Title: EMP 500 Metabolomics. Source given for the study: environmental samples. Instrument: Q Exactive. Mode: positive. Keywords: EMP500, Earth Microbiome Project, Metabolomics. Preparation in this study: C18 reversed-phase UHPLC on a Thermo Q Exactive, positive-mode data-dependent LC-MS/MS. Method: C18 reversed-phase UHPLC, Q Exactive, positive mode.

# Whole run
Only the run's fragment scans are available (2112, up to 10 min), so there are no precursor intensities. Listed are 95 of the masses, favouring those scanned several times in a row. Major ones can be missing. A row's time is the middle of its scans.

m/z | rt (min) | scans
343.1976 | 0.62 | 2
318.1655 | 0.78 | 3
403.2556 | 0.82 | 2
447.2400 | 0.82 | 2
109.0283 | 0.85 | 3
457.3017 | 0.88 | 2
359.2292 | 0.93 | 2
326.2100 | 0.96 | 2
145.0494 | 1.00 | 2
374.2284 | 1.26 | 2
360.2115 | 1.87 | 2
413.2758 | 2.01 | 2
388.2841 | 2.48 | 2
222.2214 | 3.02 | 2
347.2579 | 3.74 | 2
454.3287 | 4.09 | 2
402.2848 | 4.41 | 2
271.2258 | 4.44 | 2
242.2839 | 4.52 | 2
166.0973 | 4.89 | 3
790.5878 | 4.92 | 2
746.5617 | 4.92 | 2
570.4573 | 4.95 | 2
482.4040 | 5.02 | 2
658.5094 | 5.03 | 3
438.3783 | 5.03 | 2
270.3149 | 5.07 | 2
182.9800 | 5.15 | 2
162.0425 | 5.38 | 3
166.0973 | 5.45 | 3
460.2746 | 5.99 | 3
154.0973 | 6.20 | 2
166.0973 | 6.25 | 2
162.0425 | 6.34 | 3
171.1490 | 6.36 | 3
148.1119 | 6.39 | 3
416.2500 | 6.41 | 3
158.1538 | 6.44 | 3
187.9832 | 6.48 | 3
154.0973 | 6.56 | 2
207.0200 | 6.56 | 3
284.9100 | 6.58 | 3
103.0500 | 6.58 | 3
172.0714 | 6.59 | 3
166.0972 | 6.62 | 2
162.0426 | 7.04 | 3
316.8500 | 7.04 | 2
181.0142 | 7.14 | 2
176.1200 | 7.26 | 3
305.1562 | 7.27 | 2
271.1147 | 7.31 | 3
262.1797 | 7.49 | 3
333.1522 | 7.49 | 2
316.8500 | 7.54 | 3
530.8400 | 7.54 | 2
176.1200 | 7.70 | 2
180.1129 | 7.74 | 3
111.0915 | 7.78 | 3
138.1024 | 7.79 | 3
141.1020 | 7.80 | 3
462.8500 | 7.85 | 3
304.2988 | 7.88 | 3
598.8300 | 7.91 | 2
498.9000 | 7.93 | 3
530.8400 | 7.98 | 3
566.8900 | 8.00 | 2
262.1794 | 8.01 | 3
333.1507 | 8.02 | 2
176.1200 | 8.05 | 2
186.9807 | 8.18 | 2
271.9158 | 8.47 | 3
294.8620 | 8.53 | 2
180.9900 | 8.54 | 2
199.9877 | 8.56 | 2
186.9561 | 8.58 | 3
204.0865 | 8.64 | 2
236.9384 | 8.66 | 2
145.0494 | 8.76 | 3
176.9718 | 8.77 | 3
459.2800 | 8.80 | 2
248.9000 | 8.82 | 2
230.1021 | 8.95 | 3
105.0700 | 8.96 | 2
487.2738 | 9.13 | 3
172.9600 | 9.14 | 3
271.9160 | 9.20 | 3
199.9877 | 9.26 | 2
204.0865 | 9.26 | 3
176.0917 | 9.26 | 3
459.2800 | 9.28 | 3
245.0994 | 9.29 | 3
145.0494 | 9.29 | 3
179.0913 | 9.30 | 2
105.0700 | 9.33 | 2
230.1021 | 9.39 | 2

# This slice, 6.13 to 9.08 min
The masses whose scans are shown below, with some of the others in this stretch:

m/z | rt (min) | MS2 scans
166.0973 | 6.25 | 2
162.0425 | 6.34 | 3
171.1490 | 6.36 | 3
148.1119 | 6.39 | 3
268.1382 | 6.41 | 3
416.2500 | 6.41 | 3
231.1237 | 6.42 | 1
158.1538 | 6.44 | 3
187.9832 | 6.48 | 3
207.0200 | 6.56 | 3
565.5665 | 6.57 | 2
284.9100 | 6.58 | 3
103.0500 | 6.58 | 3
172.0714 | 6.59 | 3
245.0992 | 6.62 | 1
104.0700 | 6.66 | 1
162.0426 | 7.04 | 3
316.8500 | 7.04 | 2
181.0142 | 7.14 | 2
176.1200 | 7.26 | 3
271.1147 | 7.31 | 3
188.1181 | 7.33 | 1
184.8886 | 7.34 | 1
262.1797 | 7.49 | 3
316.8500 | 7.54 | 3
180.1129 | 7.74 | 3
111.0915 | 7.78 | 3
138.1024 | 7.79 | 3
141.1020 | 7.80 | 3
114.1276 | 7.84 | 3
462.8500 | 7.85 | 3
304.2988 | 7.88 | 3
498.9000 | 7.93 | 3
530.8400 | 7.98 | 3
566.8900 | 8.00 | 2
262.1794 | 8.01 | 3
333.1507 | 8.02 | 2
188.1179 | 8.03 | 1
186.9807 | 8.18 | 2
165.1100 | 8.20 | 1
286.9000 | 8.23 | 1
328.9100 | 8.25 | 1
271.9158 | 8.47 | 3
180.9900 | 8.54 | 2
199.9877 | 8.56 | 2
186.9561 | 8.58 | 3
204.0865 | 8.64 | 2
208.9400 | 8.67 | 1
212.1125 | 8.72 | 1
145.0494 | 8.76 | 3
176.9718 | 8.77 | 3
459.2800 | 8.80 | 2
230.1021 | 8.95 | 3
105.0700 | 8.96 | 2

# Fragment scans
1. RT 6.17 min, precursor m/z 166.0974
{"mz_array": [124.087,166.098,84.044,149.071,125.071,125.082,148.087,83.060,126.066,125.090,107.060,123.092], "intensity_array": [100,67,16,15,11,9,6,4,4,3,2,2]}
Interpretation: The ion is C8H12N3O+.
Peak assignments:
- 84.044: C4H6NO+ (C4H6N2 lost)
- 124.087: C6H10N3+ (C2H2O lost)
- 125.071: C6H9N2O+ (C2H3N lost)
- 148.087: C8H10N3+ (H2O lost)
- 149.071: C8H9N2O+ (NH3 lost)
- 166.098: precursor

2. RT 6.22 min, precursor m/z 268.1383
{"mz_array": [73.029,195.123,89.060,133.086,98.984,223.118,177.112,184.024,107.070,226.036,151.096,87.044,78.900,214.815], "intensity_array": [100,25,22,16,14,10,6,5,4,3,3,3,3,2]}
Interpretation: Likely formula C10H18O7 ([M+NH4]+, ion C10H22NO7+). Likely class: Carboxylic acids and derivatives.
Peak assignments:
- 73.029: C3H5O2+
- 89.060: C4H9O2+
- 107.070: C4H11O3+
- 133.086: C6H13O3+
- 177.112: C8H17O4+ (C2H5NO3 lost)
- 195.123: C8H19O5+ (C2H3NO2 lost)
- 223.118: C9H19O6+ (CH3NO lost)
Candidates for C10H18O7 [M+NH4]+, with the chance of each:
- 0.44 2-[2-[2-(2-formyloxyethoxy)ethoxy]ethoxy]ethyl formate, O=COCCOCCOCCOCCOC=O
- 0.06 O=CC(=O)OCCOCCOCCOCCO (in silico)
- 0.50 not listed

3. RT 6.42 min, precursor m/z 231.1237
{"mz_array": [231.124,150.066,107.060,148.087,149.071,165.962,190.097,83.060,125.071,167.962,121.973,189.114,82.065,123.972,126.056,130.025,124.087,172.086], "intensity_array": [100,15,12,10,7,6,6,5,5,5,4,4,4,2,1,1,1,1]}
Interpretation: The ion is C12H15N4O+.
Peak assignments:
- 82.065: C5H8N+
- 83.060: C4H7N2+
- 107.060: C6H7N2+
- 124.087: C6H10N3+
- 125.071: C6H9N2O+
- 148.087: C8H10N3+ (C4H5NO lost)
- 149.071: C8H9N2O+ (C4H6N2 lost)
- 150.066: C7H8N3O+ (C5H7N lost)
- 172.086: C10H10N3+ (C2H5NO lost)
- 189.114: C10H13N4+ (C2H2O lost)
- 190.097: C10H12N3O+ (C2H3N lost)
- 231.124: precursor

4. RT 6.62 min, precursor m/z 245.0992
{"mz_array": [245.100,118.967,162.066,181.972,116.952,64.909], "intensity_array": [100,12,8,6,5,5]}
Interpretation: The ion is C9H18NaO6+. Another ion of the same compound would help confirm this.

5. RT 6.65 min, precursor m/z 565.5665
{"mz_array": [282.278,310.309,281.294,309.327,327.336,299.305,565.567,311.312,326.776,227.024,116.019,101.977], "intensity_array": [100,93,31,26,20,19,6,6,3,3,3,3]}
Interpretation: Likely N-[2-(hexadecanoylamino)ethyl]octadecanamide, CCCCCCCCCCCCCCCCCC(=O)NCCNC(=O)CCCCCCCCCCCCCCC or a close isomer (C36H72N2O2, [M+H]+). Likely class: Fatty Acyls.
Peak assignments:
- 281.294: C18H37N2+
- 282.278: C18H36NO+
- 299.305: C18H39N2O+
- 309.327: C20H41N2+
- 310.309: C20H40NO+
- 327.336: C20H43N2O+
- 565.567: precursor

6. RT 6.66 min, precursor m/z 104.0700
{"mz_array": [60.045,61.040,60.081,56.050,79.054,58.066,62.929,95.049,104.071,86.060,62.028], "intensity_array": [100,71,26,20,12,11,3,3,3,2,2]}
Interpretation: Likely formula C4H9NO2 ([M+H]+, ion C4H10NO2+).
Peak assignments:
- 56.050: C3H6N+ (CH4O2 lost)
- 58.066: C3H8N+ (CH2O2 lost)
- 60.045: C2H6NO+ (C2H4O lost)
- 60.081: C3H10N+ (CO2 lost)
- 104.071: precursor

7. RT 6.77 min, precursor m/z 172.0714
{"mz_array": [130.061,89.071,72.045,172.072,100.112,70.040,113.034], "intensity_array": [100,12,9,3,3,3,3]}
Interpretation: Likely formula C6H9N3O3 ([M+H]+, ion C6H10N3O3+).
Peak assignments:
- 72.045: C3H6NO+
- 89.071: C3H9N2O+ (C3HNO2 lost)
- 130.061: C4H8N3O2+ (C2H2O lost)
- 172.072: precursor

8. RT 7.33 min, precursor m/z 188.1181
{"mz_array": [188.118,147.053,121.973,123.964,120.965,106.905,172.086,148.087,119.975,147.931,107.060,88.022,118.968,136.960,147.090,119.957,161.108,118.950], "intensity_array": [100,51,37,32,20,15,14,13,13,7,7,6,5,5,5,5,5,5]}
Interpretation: Best ion formula, uncertain: C11H14N3+. Another ion of the same compound would help confirm this.

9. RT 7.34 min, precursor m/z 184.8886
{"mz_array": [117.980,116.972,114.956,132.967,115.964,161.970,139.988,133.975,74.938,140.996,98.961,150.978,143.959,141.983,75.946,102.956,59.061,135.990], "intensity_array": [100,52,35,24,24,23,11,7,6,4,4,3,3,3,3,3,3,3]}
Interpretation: Likely inorganic or metal-containing ion.

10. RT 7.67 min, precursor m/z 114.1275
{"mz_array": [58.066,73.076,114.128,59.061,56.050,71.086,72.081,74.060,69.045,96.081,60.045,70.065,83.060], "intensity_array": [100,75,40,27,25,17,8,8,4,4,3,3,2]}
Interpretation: Likely formula C7H15N ([M+H]+, ion C7H16N+).
Peak assignments:
- 56.050: C3H6N+ (C4H10 lost)
- 58.066: C3H8N+ (C4H8 lost)
- 71.086: C5H11+ (C2H5N lost)
- 72.081: C4H10N+ (C3H6 lost)
- 114.128: precursor
Candidates for C7H15N [M+H]+, with the chance of each:
- 0.06 N-ethenyl-3-methylbutan-1-amine, C=CNCCC(C)C
- 0.05 1-(3-methylbutyl)aziridine, CC(C)CCN1CC1
- 0.89 not listed

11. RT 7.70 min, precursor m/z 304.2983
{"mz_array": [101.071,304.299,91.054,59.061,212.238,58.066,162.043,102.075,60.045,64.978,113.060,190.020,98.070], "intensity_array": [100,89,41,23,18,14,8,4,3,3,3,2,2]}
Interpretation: The ion is C21H38N+.

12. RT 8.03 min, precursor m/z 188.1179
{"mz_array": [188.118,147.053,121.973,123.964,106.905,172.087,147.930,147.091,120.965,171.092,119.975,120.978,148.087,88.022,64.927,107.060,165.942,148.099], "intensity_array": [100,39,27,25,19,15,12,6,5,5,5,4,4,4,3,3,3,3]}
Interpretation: Best ion formula, uncertain: C11H14N3+. This scan alone may not settle the call.

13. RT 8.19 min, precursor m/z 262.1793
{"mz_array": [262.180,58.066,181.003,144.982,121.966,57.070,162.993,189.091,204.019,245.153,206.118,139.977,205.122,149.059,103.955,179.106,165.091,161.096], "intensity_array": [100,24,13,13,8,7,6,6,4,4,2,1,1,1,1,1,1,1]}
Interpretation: Best ion formula, uncertain: C16H24NO2+. This scan alone may not settle the call.

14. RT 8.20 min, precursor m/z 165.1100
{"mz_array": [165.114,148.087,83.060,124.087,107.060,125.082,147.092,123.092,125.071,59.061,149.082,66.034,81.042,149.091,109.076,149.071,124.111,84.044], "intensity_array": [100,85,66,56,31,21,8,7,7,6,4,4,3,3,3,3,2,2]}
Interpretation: The ion at 83.060 would be the monomer if this is a proton-bound dimer. Low-mass fragments fit 83.060 C4H7N2+, 59.061 C2H7N2+.

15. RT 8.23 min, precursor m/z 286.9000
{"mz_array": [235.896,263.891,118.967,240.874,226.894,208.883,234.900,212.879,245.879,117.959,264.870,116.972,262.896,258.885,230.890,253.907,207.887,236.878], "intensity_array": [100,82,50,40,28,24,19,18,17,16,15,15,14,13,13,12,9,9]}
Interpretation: Likely inorganic or metal-containing ion.

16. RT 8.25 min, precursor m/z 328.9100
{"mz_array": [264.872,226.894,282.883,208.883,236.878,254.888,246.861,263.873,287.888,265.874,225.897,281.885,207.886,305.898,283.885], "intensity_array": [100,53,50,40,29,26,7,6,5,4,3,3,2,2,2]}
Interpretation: Likely inorganic or metal-containing ion.

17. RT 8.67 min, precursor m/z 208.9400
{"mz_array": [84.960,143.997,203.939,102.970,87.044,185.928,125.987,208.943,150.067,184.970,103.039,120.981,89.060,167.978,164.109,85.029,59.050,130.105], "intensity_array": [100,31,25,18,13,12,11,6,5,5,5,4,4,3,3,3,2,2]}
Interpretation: Likely inorganic or metal-containing ion.

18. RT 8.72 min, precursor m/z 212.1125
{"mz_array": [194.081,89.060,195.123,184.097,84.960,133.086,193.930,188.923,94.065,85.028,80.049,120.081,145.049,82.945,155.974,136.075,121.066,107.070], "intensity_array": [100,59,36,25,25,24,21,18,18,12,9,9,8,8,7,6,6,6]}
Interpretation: Best ion formula, uncertain: C7H18NO6+. Some main peaks are unassigned, so the spectrum may be mixed.

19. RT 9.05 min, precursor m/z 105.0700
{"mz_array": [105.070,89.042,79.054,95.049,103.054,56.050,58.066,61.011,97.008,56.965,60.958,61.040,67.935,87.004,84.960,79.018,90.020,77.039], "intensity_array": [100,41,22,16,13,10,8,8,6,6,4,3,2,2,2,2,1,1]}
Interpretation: The ion is C8H9+. Possibly formed in the source.

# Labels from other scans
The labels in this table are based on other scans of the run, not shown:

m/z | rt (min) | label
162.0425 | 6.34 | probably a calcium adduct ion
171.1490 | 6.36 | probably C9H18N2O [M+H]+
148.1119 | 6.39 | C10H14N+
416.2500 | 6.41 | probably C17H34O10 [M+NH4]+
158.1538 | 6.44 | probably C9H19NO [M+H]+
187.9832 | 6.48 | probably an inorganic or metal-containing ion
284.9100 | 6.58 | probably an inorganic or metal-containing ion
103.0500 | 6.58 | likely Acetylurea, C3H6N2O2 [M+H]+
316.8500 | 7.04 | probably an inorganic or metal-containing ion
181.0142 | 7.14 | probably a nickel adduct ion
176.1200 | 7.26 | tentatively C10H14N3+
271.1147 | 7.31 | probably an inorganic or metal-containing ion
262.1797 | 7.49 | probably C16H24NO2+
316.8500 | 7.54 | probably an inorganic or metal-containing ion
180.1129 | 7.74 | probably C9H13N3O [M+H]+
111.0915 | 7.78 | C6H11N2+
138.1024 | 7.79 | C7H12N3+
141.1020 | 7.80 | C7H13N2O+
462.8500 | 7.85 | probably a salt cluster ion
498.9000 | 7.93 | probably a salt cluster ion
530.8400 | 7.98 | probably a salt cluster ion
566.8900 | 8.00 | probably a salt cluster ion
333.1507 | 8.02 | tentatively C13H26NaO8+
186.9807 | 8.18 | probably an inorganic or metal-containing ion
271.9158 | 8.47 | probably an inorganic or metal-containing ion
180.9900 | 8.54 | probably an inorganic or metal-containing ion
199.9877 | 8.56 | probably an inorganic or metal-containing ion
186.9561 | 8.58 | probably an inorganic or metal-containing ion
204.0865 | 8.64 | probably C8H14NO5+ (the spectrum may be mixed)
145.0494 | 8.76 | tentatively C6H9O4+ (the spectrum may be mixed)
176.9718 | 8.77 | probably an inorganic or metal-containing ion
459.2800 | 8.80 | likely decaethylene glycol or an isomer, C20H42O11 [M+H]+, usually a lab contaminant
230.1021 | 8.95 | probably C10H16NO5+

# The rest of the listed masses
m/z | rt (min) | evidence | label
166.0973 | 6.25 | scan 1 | C8H12N3O+
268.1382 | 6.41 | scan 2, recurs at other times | probably C10H18O7 [M+NH4]+ (perhaps background, or a peak's tail)
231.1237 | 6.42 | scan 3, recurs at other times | C12H15N4O+ (perhaps background, or a peak's tail)
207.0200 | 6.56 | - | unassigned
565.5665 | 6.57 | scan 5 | likely N-[2-(hexadecanoylamino)ethyl]octadecanamide or an isomer, C36H72N2O2 [M+H]+, usually a lab contaminant
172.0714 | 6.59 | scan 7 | probably C6H9N3O3 [M+H]+
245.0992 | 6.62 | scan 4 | probably C9H18NaO6+
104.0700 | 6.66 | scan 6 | probably C4H9NO2 [M+H]+
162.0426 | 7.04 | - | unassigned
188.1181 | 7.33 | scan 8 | tentatively C11H14N3+
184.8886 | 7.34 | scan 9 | probably an inorganic or metal-containing ion
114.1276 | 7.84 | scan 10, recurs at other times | probably C7H15N [M+H]+ (perhaps background, or a peak's tail)
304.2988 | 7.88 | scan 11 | probably C21H38N+
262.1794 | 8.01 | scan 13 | tentatively C16H24NO2+
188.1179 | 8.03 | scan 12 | tentatively C11H14N3+
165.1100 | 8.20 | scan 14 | unassigned
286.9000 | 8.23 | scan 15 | probably an inorganic or metal-containing ion
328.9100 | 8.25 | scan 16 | probably an inorganic or metal-containing ion
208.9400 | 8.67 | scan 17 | probably an inorganic or metal-containing ion
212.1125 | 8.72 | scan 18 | tentatively C7H18NO6+ (the spectrum may be mixed)
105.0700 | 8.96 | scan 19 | probably C8H9+